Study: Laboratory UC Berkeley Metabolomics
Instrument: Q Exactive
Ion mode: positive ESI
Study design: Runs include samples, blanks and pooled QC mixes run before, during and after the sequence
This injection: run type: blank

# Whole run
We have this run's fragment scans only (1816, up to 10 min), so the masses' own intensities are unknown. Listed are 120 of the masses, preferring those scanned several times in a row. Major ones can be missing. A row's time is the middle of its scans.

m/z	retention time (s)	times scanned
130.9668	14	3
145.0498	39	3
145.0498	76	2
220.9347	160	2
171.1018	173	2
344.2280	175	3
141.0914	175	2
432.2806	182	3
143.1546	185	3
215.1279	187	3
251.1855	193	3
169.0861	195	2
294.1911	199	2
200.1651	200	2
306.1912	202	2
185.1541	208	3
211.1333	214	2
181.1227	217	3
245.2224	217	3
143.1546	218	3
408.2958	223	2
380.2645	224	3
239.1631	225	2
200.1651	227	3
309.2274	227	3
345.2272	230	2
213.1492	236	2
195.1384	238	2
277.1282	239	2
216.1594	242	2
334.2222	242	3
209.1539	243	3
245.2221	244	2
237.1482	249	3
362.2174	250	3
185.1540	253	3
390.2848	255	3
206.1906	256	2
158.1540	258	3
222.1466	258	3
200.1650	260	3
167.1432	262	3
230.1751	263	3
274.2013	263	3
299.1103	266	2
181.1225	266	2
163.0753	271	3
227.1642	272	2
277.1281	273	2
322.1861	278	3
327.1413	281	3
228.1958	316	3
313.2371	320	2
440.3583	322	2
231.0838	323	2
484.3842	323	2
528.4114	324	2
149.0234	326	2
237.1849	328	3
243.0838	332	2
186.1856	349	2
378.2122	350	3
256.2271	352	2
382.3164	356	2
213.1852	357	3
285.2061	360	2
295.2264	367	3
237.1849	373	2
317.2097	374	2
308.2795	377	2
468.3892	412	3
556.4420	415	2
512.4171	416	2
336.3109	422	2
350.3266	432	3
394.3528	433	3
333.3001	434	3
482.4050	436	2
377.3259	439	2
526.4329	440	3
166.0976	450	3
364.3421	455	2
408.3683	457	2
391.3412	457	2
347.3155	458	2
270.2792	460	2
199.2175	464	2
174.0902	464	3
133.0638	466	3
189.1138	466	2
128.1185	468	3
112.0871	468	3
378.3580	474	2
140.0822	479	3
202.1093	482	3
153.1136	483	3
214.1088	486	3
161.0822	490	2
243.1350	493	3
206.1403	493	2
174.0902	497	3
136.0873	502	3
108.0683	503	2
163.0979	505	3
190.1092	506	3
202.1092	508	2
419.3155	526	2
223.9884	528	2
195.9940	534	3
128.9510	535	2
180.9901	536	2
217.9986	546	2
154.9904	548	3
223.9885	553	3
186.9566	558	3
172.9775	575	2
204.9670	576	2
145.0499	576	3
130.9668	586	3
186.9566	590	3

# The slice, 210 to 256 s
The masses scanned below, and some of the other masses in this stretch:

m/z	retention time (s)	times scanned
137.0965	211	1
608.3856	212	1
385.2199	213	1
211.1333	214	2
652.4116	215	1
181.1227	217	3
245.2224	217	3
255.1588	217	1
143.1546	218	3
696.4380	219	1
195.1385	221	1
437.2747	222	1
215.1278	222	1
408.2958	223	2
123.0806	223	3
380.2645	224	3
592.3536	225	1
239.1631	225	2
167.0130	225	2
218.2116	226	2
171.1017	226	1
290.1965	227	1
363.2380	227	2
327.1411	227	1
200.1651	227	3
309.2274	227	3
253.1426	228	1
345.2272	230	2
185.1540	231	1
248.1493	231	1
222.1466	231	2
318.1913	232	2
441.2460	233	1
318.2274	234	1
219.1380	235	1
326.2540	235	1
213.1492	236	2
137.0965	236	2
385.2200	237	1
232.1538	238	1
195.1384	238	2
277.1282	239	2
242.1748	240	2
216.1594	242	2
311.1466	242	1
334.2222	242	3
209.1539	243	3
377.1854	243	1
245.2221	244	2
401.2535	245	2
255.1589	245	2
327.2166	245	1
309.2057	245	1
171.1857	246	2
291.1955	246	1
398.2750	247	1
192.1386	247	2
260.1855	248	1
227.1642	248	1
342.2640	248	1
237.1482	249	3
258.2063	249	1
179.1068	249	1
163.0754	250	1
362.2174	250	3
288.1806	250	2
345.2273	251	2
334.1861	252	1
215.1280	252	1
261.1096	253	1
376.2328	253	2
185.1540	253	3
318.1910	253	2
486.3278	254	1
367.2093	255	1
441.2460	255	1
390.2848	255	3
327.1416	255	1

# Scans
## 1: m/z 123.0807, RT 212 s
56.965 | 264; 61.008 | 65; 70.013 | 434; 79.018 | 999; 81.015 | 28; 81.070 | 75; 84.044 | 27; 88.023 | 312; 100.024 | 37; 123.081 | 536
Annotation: Ion C8H11O+, likely [M+H]+ of C8H10O; structure open.

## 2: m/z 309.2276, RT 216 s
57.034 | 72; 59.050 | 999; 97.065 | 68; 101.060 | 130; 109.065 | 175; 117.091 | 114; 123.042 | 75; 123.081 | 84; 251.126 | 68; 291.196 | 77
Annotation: Ion C15H33O6+, likely [M+H]+ of C15H32O6; structure open.
Chance of each structure for C15H32O6 [M+H]+:
PPG (5), CC(O)COC(C)COC(C)COC(C)COC(C)CO, p=0.15
not listed, p=0.85
Peaks:
57.034: C3H5O+
59.050: C3H7O+
97.065: C6H9O+
101.060: C5H9O2+
109.065: C7H9O+
117.091: C6H13O2+
123.081: C8H11O+

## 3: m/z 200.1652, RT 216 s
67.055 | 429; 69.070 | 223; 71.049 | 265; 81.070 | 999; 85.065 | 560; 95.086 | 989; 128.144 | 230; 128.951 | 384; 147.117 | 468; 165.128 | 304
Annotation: The ion is C11H22NO2+.
Peaks:
67.055: C5H7+
69.070: C5H9+
71.049: C4H7O+
81.070: C6H9+
85.065: C5H9O+
95.086: C7H11+
147.117: C11H15+ (2 H2O + NH3 lost)
165.128: C11H17O+ (H2O + NH3 lost)

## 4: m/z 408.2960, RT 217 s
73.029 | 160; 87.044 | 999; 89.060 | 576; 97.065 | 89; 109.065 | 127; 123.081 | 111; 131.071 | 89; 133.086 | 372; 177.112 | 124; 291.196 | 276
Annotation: Candidate ion formulas, none certain: C20H42NO7+, score 0.68. If right, neutral C20H38O7, [M+NH4]+. Under C20H42NO7+: assigned product ions: 291.196 C18H27O3+, 177.112 C8H17O4+, 133.086 C6H13O3+, 131.071 C6H11O3+, 123.081 C8H11O+, 109.065 C7H9O+, 97.065 C6H9O+, 89.060 C4H9O2+, 87.044 C4H7O2+, 73.029 C3H5O2+.

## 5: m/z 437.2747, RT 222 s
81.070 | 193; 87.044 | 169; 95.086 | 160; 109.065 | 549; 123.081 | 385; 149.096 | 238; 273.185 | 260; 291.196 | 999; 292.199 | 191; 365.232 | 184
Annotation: Ion C21H41O9+, likely [M+H]+ of C21H40O9; structure open.
Peaks:
81.070: C6H9+
87.044: C4H7O2+
95.086: C7H11+
109.065: C7H9O+
123.081: C8H11O+
149.096: C10H13O+
273.185: C18H25O2+
291.196: C18H27O3+
365.232: C21H33O5+

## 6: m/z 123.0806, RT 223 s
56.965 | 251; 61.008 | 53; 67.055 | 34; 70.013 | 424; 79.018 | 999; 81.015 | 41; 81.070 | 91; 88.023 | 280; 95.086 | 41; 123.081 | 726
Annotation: Ion C8H11O+, likely [M+H]+ of C8H10O; structure open.
Peaks:
79.018: C5H3O+ (C3H8 lost)
81.070: C6H9+ (C2H2O lost)
95.086: C7H11+ (CO lost)
123.081: C8H11O+ (precursor)

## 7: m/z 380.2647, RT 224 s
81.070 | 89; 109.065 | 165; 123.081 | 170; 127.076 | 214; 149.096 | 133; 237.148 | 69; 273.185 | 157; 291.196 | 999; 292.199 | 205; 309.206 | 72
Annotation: Ion C18H38NO7+, likely [M+NH4]+ of C18H34O7; structure open.
Peaks:
81.070: C6H9+
109.065: C7H9O+
123.081: C8H11O+
127.076: C7H11O2+
149.096: C10H13O+
291.196: C18H27O3+
309.206: C18H29O4+

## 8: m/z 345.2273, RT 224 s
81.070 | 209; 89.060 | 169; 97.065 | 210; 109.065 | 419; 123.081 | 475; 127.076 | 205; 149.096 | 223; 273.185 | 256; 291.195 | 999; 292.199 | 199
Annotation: Ion C18H33O6+, likely [M+H]+ of C18H32O6; structure open.
Chance of each structure for C18H32O6 [M+H]+:
delta14-9-PhytoF, CCC(O)C=CC(O)C1CC(O)C(CCCCCCCC(=O)O)O1, p=0.08
FA 18:2+4O, CCC(O)C1CC(O)C(C=CC(O)CCCCCCCC(=O)O)O1, p=0.05
delta14-10-PhytoF, CCC(O)C=CC1OC(C(O)CCCCCCCC(=O)O)CC1O, p=0.04
not listed, p=0.83
Peaks:
81.070: C6H9+
89.060: C4H9O2+
97.065: C6H9O+
109.065: C7H9O+
123.081: C8H11O+
127.076: C7H11O2+
149.096: C10H13O+
273.185: C18H25O2+
291.195: C18H27O3+ (3 H2O lost)

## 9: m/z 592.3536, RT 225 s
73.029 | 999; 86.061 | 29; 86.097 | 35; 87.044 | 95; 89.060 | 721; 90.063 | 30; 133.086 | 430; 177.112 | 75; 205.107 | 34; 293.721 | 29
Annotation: Ion C25H54NO14+, likely [M+NH4]+ of C25H50O14; structure open.
Chance of each structure for C25H50O14 [M+NH4]+:
O=COCCOCCOCCOCCOCCOCCOCCOCCOCCOCCOCCOCCO (in silico), p=0.19
COC(=O)COCCOCCOCCOCCOCCOCCOCCOCCOCCOCCOCCO, p=0.05
O=C(O)CCOCCOCCOCCOCCOCCOCCOCCOCCOCCOCCOCCO, p=0.04
not listed, p=0.72
Peaks:
73.029: C3H5O2+
87.044: C4H7O2+
89.060: C4H9O2+
133.086: C6H13O3+
177.112: C8H17O4+

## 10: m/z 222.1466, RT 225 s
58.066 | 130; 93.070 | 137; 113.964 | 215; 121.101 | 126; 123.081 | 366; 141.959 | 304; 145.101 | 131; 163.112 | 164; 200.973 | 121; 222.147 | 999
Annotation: The ion is C11H21NNaO2+. Another ion of the same compound would help confirm this.
Peaks:
58.066: C3H8N+
93.070: C7H9+
121.101: C9H13+
123.081: C8H11O+
145.101: C11H13+
163.112: C11H15O+
222.147: C11H21NNaO2+ (precursor)

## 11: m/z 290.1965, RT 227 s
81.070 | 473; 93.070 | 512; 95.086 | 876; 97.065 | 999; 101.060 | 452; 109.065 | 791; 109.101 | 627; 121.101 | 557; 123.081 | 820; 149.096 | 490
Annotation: Ion C14H28NO5+, likely [M+NH4]+ of C14H24O5; structure open.
Peaks:
81.070: C6H9+
93.070: C7H9+
95.086: C7H11+
97.065: C6H9O+
101.060: C5H9O2+
109.065: C7H9O+
109.101: C8H13+
121.101: C9H13+
123.081: C8H11O+
149.096: C10H13O+

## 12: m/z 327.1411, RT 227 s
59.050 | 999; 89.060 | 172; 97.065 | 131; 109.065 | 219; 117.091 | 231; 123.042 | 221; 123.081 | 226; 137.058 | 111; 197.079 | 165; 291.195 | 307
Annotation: Best ion formula, uncertain: C14H24NaO7+. This spectrum alone may not be enough to confirm it.
Peaks:
59.050: C3H7O+
89.060: C4H9O2+
97.065: C6H9O+
109.065: C7H9O+
117.091: C6H13O2+
123.042: C5H8NaO2+
123.081: C8H11O+
137.058: C6H10NaO2+
197.079: C8H14NaO4+

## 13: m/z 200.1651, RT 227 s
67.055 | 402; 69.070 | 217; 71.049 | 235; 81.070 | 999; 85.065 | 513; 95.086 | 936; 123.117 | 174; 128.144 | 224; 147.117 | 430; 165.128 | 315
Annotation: The ion is C11H22NO2+.
Peaks:
67.055: C5H7+
69.070: C5H9+
71.049: C4H7O+
81.070: C6H9+
85.065: C5H9O+
95.086: C7H11+
123.117: C9H15+ (C2H7NO2 lost)
147.117: C11H15+ (2 H2O + NH3 lost)
165.128: C11H17O+ (H2O + NH3 lost)

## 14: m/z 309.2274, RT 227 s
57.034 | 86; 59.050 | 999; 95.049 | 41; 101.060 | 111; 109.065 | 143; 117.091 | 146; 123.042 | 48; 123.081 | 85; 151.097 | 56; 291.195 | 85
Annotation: Ion C15H33O6+, likely [M+H]+ of C15H32O6; structure open.
Chance of each structure for C15H32O6 [M+H]+:
PPG (5), CC(O)COC(C)COC(C)COC(C)COC(C)CO, p=0.20
not listed, p=0.80
Peaks:
57.034: C3H5O+
59.050: C3H7O+
95.049: C6H7O+
101.060: C5H9O2+
109.065: C7H9O+
117.091: C6H13O2+
123.081: C8H11O+
151.097: C6H15O4+

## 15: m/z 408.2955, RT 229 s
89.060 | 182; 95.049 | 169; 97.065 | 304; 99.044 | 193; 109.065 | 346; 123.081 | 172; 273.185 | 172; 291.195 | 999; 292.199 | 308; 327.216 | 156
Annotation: Low-mass fragments fit 123.081 C8H11O+, 109.065 C7H9O+, 99.044 C5H7O2+, 97.065 C6H9O+, 95.049 C6H7O+, 89.060 C4H9O2+. Possible markers: 89.060 (polyethylene glycol unit).

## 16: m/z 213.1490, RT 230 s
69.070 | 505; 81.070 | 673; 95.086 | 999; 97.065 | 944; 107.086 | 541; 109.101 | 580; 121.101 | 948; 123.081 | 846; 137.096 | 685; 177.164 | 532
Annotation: The ion is C12H21O3+.
Peaks:
69.070: C5H9+
81.070: C6H9+
95.086: C7H11+
97.065: C6H9O+
107.086: C8H11+
109.101: C8H13+
121.101: C9H13+ (C3H8O3 lost)
123.081: C8H11O+ (C4H10O2 lost)
137.096: C9H13O+ (C3H8O2 lost)

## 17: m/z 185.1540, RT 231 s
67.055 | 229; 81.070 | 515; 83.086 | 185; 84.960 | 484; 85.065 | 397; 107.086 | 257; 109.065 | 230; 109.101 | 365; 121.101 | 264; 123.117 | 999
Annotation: Ion C11H21O2+, likely [M+H]+ of C11H20O2; structure open.
Chance of each structure for C11H20O2 [M+H]+:
undecane-2,9-dione, CCC(=O)CCCCCCC(C)=O, p=0.10
CCC(=O)C1(C)CC(O)CC1(C)C, p=0.04
not listed, p=0.86
Peaks:
67.055: C5H7+
81.070: C6H9+
83.086: C6H11+
85.065: C5H9O+
107.086: C8H11+
109.101: C8H13+ (C3H8O2 lost)
121.101: C9H13+
123.117: C9H15+ (C2H6O2 lost)

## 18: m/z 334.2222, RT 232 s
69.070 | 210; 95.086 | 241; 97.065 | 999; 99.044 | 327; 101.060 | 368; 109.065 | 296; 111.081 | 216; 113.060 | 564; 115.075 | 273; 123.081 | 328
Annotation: Ion C16H32NO6+, likely [M+NH4]+ of C16H28O6; structure open.
Peaks:
69.070: C5H9+
95.086: C7H11+
97.065: C6H9O+
99.044: C5H7O2+
101.060: C5H9O2+
109.065: C7H9O+
111.081: C7H11O+
113.060: C6H9O2+
115.075: C6H11O2+
123.081: C8H11O+

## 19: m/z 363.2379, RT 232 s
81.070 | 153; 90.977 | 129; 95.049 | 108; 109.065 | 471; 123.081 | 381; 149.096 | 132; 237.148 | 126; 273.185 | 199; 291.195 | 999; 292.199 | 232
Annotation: Comes out with scan 7, and together they fit one molecule, C18H34O7, as [M+NH4]+ there and [M+H]+ here. So this ion is probably C18H35O7+.
Peaks:
81.070: C6H9+
95.049: C6H7O+
109.065: C7H9O+
123.081: C8H11O+
149.096: C10H13O+
273.185: C18H25O2+
291.195: C18H27O3+

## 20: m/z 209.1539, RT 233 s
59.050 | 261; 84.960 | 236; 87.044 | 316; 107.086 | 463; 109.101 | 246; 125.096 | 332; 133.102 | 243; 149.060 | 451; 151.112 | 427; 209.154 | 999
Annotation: Ion C13H21O2+, likely [M+H]+ of C13H20O2; structure open.
Peaks:
59.050: C3H7O+
87.044: C4H7O2+
107.086: C8H11+
109.101: C8H13+
125.096: C8H13O+ (C5H8O lost)
133.102: C10H13+ (C3H8O2 lost)
151.112: C10H15O+ (C3H6O lost)
209.154: C13H21O2+ (precursor)

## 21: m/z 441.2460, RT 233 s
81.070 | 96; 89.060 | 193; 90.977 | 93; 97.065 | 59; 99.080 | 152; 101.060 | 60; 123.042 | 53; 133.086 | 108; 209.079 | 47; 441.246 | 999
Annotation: Low-mass fragments fit 133.086 C6H13O3+, 101.060 C5H9O2+, 99.080 C6H11O+, 97.065 C6H9O+, 89.060 C4H9O2+, 81.070 C6H9+. Possible markers: 133.086 (polyethylene glycol unit), 89.060 (polyethylene glycol unit).

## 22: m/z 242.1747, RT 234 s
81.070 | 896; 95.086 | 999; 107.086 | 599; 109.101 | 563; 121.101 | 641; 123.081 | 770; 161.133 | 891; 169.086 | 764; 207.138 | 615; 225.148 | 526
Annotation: The ion is C13H24NO3+.
Peaks:
81.070: C6H9+
95.086: C7H11+
107.086: C8H11+
109.101: C8H13+
121.101: C9H13+
123.081: C8H11O+
161.133: C12H17+
169.086: C9H13O3+ (C4H11N lost)
207.138: C13H19O2+ (H2O + NH3 lost)
225.148: C13H21O3+ (NH3 lost)

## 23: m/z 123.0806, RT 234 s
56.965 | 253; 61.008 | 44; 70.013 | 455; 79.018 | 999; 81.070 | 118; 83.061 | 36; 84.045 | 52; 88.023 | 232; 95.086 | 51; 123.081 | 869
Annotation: Ion C8H11O+, likely [M+H]+ of C8H10O; structure open.
Peaks:
79.018: C5H3O+ (C3H8 lost)
81.070: C6H9+ (C2H2O lost)
95.086: C7H11+ (CO lost)
123.081: C8H11O+ (precursor)

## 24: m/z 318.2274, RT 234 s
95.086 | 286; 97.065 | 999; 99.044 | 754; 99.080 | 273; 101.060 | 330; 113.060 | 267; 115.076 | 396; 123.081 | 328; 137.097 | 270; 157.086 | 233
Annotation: Best ion formula, uncertain: C16H32NO5+.
Peaks:
95.086: C7H11+
97.065: C6H9O+
99.044: C5H7O2+
99.080: C6H11O+
101.060: C5H9O2+
113.060: C6H9O2+
115.076: C6H11O2+
123.081: C8H11O+
137.097: C9H13O+
157.086: C8H13O3+

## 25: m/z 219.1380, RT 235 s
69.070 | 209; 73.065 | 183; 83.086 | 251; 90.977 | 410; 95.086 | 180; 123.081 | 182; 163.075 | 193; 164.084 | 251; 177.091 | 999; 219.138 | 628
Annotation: The ion is C14H19O2+.
Peaks:
69.070: C5H9+
73.065: C4H9O+
83.086: C6H11+
95.086: C7H11+
123.081: C8H11O+ (C6H8O lost)
163.075: C10H11O2+ (C4H8 lost)
164.084: C10H12O2+•
177.091: C11H13O2+ (C3H6 lost)
219.138: C14H19O2+ (precursor)

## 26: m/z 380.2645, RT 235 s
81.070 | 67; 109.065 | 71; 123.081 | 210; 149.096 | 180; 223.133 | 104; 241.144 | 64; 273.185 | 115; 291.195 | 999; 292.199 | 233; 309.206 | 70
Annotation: Ion C18H38NO7+, likely [M+NH4]+ of C18H34O7; structure open.
Peaks:
81.070: C6H9+
109.065: C7H9O+
123.081: C8H11O+
149.096: C10H13O+
291.195: C18H27O3+
309.206: C18H29O4+

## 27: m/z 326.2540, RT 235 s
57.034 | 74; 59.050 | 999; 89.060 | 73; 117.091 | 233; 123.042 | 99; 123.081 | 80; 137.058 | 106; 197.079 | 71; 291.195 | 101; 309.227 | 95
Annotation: The ion is C15H36NO6+. Another ion of the same compound would help confirm this.
Peaks:
57.034: C3H5O+
59.050: C3H7O+
89.060: C4H9O2+
117.091: C6H13O2+
123.081: C8H11O+
309.227: C15H33O6+ (NH3 lost)

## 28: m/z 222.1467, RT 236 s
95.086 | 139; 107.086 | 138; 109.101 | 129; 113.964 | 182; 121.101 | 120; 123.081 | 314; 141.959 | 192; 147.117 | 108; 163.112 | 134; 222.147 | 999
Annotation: The ion is C11H21NNaO2+. Another ion of the same compound would help confirm this.
Peaks:
95.086: C7H11+
107.086: C8H11+
109.101: C8H13+
121.101: C9H13+
123.081: C8H11O+
147.117: C11H15+
163.112: C11H15O+
222.147: C11H21NNaO2+ (precursor)

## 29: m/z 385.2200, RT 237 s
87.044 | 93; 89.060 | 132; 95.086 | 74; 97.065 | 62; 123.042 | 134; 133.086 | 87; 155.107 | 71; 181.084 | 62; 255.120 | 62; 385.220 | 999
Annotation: Ion C18H34NaO7+, likely [M+Na]+ of C18H34O7; structure open. Another ion of the same compound would help confirm this.
Peaks:
87.044: C4H7O2+
89.060: C4H9O2+
95.086: C7H11+
97.065: C6H9O+
123.042: C5H8NaO2+
133.086: C6H13O3+
155.107: C9H15O2+
181.084: C8H14NaO3+
255.120: C11H20NaO5+
385.220: C18H34NaO7+ (precursor)

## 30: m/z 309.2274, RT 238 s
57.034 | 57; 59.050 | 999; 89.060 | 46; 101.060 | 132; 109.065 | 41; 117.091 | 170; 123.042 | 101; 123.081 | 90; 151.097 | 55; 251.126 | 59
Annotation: Ion C15H33O6+, likely [M+H]+ of C15H32O6; structure open.
Peaks:
57.034: C3H5O+
59.050: C3H7O+
89.060: C4H9O2+
101.060: C5H9O2+
109.065: C7H9O+
117.091: C6H13O2+
123.081: C8H11O+
151.097: C6H15O4+

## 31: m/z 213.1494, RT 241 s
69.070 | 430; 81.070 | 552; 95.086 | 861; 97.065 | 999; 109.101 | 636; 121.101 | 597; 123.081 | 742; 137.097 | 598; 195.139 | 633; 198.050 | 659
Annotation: Losses from the precursor: H2O to 195.139. Low-mass fragments fit 137.097 C9H13O+, 123.081 C8H11O+, 121.101 C9H13+, 109.101 C8H13+, 97.065 C6H9O+, 95.086 C7H11+, 81.070 C6H9+, 69.070 C5H9+.

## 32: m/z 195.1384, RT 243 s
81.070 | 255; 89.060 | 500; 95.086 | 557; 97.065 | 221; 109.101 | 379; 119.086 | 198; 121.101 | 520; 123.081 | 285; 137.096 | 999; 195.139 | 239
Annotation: Ion C12H19O2+, likely [M+H]+ of C12H18O2; structure open.
Peaks:
81.070: C6H9+
95.086: C7H11+
97.065: C6H9O+ (C6H10O lost)
109.101: C8H13+ (C4H6O2 lost)
119.086: C9H11+ (C3H8O2 lost)
121.101: C9H13+ (C3H6O2 lost)
123.081: C8H11O+ (C4H8O lost)
137.096: C9H13O+ (C3H6O lost)
195.139: C12H19O2+ (precursor)

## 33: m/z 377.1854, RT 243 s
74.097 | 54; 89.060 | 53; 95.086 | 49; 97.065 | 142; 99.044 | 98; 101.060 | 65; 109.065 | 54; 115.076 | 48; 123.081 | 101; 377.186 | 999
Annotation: Low-mass fragments fit 123.081 C8H11O+, 115.076 C6H11O2+, 109.065 C7H9O+, 101.060 C5H9O2+, 99.044 C5H7O2+, 97.065 C6H9O+, 95.086 C7H11+, 89.060 C4H9O2+, 74.097 C4H12N+. Possible markers: 89.060 (polyethylene glycol unit). Candidate ion formulas, none certain: C23H25N2O3+, score 0.27.

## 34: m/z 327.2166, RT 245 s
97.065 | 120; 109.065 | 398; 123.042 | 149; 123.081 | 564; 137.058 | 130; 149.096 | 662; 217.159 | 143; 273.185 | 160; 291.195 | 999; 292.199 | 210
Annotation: Ion C18H31O5+, likely [M+H]+ of C18H30O5; structure open.
Peaks:
97.065: C6H9O+
109.065: C7H9O+
123.081: C8H11O+
149.096: C10H13O+
217.159: C15H21O+
273.185: C18H25O2+ (3 H2O lost)
291.195: C18H27O3+ (2 H2O lost)

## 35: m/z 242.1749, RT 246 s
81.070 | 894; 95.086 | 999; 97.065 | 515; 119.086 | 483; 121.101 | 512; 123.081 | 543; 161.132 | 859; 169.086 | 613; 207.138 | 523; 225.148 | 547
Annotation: The ion is C13H24NO3+.
Peaks:
81.070: C6H9+
95.086: C7H11+
97.065: C6H9O+
119.086: C9H11+
121.101: C9H13+
123.081: C8H11O+
161.132: C12H17+
169.086: C9H13O3+ (C4H11N lost)
207.138: C13H19O2+ (H2O + NH3 lost)
225.148: C13H21O3+ (NH3 lost)

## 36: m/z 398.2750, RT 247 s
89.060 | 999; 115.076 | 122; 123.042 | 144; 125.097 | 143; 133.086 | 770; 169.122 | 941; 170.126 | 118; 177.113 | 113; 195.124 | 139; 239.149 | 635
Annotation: Ion C18H40NO8+, likely [M+NH4]+ of C18H36O8; structure open.
Peaks:
89.060: C4H9O2+
115.076: C6H11O2+
125.097: C8H13O+
133.086: C6H13O3+
169.122: C10H17O2+
177.113: C8H17O4+
195.124: C8H19O5+
239.149: C10H23O6+

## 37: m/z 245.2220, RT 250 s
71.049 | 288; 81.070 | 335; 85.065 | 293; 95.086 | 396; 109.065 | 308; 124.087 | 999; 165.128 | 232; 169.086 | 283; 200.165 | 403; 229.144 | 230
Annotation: Losses from the precursor: C2H7N to 200.165. Low-mass fragments fit 85.065 C5H9O+, 71.049 C4H7O+.

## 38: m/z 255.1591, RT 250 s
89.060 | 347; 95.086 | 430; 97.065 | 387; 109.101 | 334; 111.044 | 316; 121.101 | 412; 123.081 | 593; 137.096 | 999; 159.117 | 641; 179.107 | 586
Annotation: The ion is C14H23O4+.
Peaks:
95.086: C7H11+
97.065: C6H9O+
109.101: C8H13+
111.044: C6H7O2+
121.101: C9H13+
123.081: C8H11O+
137.096: C9H13O+
159.117: C12H15+
179.107: C11H15O2+ (C3H8O2 lost)

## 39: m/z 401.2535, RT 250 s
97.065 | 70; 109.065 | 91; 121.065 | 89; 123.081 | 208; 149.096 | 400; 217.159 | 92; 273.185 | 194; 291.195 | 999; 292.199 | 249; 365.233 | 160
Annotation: Ion C21H37O7+, likely [M+H]+ of C21H36O7; structure open.
Peaks:
97.065: C6H9O+
109.065: C7H9O+
121.065: C8H9O+
123.081: C8H11O+
149.096: C10H13O+
217.159: C15H21O+
273.185: C18H25O2+
291.195: C18H27O3+
365.233: C21H33O5+ (2 H2O lost)

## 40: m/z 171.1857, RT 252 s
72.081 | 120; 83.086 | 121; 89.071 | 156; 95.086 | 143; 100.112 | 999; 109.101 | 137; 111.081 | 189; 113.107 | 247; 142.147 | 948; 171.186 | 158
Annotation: Ion C10H23N2+, likely [M+H]+ of C10H22N2; structure open.
Peaks:
72.081: C4H10N+ (C6H13N lost)
83.086: C6H11+ (C4H12N2 lost)
100.112: C6H14N+ (C4H9N lost)
113.107: C6H13N2+ (C4H10 lost)
171.186: C10H23N2+ (precursor)

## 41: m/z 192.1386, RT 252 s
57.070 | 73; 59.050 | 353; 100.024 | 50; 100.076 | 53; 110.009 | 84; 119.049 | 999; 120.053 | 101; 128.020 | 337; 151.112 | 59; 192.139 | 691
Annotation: The ion is C12H18NO+.
Peaks:
57.070: C4H9+
59.050: C3H7O+
100.076: C5H10NO+ (C7H8 lost)
119.049: C8H7O+ (C4H11N lost)
151.112: C10H15O+ (C2H3N lost)
192.139: C12H18NO+ (precursor)

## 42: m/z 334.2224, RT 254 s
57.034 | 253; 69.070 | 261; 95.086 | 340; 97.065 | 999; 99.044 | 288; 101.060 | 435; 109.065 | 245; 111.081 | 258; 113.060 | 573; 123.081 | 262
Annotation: The ion is C16H32NO6+.
Peaks:
57.034: C3H5O+
69.070: C5H9+
95.086: C7H11+
97.065: C6H9O+
99.044: C5H7O2+
101.060: C5H9O2+
109.065: C7H9O+
111.081: C7H11O+
113.060: C6H9O2+
123.081: C8H11O+

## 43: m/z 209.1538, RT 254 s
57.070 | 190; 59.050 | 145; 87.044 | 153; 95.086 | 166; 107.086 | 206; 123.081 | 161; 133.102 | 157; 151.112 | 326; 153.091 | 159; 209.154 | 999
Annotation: The ion is C13H21O2+.
Peaks:
57.070: C4H9+
59.050: C3H7O+
87.044: C4H7O2+
95.086: C7H11+
107.086: C8H11+
123.081: C8H11O+ (C5H10O lost)
133.102: C10H13+ (C3H8O2 lost)
151.112: C10H15O+ (C3H6O lost)
153.091: C9H13O2+ (C4H8 lost)
209.154: C13H21O2+ (precursor)

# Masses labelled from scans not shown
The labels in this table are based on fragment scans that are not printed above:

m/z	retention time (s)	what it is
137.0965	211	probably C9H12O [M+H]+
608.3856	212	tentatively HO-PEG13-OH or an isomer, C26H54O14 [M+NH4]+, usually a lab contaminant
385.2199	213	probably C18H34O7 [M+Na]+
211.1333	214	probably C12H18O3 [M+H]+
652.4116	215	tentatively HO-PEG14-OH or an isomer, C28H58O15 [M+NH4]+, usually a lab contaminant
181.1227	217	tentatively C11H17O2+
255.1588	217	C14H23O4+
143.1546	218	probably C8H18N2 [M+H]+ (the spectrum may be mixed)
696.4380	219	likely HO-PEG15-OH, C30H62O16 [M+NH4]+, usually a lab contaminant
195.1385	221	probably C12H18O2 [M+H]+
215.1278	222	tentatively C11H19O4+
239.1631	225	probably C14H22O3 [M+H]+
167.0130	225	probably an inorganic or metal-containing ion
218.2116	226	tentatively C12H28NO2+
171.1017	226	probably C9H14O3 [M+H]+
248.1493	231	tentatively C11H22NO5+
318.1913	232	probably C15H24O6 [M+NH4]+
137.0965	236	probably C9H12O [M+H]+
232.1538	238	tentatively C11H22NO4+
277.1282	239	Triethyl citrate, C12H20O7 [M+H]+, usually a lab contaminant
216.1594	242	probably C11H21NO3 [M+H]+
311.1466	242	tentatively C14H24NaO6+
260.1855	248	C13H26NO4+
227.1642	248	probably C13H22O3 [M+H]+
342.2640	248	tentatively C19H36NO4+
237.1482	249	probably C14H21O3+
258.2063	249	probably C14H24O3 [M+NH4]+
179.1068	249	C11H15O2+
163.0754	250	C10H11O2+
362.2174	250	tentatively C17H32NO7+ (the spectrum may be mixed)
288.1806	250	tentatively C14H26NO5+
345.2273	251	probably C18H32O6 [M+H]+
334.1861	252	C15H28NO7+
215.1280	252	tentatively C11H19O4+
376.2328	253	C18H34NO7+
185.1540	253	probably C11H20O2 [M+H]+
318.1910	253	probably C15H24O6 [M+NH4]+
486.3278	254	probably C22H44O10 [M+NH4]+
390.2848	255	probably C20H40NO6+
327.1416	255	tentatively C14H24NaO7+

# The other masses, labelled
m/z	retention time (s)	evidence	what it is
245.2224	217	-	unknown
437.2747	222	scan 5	probably C21H40O9 [M+H]+
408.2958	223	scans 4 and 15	unknown
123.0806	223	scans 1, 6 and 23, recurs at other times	probably C8H10O [M+H]+ (perhaps background, or a peak's tail)
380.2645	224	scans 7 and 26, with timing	probably [M+NH4]+ of the molecule that gives 363.2380 (C18H34O7)
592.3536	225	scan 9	probably C25H50O14 [M+NH4]+
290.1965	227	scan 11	probably C14H24O5 [M+NH4]+
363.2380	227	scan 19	probably C18H34O7 [M+H]+
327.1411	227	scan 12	tentatively C14H24NaO7+
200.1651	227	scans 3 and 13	C11H22NO2+
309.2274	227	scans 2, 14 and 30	probably C15H32O6 [M+H]+
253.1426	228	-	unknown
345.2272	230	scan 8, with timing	probably [M+H-H2O]+ of the molecule that gives 363.2380 (C18H34O7)
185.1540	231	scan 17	probably C11H20O2 [M+H]+
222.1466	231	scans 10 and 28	probably C11H21NNaO2+
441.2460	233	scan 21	unknown
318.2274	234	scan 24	tentatively C16H32NO5+
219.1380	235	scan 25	C14H19O2+
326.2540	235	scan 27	probably C15H36NO6+
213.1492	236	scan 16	C12H21O3+
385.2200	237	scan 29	probably C18H34O7 [M+Na]+
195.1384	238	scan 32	probably C12H18O2 [M+H]+
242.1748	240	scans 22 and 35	C13H24NO3+
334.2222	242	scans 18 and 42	probably C16H28O6 [M+NH4]+
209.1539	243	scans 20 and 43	probably C13H20O2 [M+H]+
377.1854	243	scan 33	unknown
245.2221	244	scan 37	unknown
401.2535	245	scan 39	probably C21H36O7 [M+H]+
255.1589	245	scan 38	C14H23O4+
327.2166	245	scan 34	probably C18H30O5 [M+H]+
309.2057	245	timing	probably [M+H-H2O]+ of the molecule that gives 327.2166 (C18H30O5)
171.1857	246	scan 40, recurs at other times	probably C10H22N2 [M+H]+ (perhaps background, or a peak's tail)
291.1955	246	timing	probably [M+H-2H2O]+ of the molecule that gives 327.2166 (C18H30O5)
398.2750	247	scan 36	probably C18H36O8 [M+NH4]+
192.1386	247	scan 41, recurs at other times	C12H18NO+ (perhaps background, or a peak's tail)
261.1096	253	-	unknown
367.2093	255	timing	probably [M+Na]+ of the molecule that gives 345.2273 (C18H32O6)
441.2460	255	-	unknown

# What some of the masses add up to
- At 227 s, 3 masses probably come from one molecule, C18H34O7: 363.2380 [M+H]+, 380.2645 [M+NH4]+ and 345.2272 [M+H-H2O]+.
- At 245 s, 3 masses probably come from one molecule, C18H30O5: 327.2166 [M+H]+, 309.2057 [M+H-H2O]+ and 291.1955 [M+H-2H2O]+.
- At 251 s, 2 masses probably come from one molecule, C18H32O6: 345.2273 [M+H]+ and 367.2093 [M+Na]+.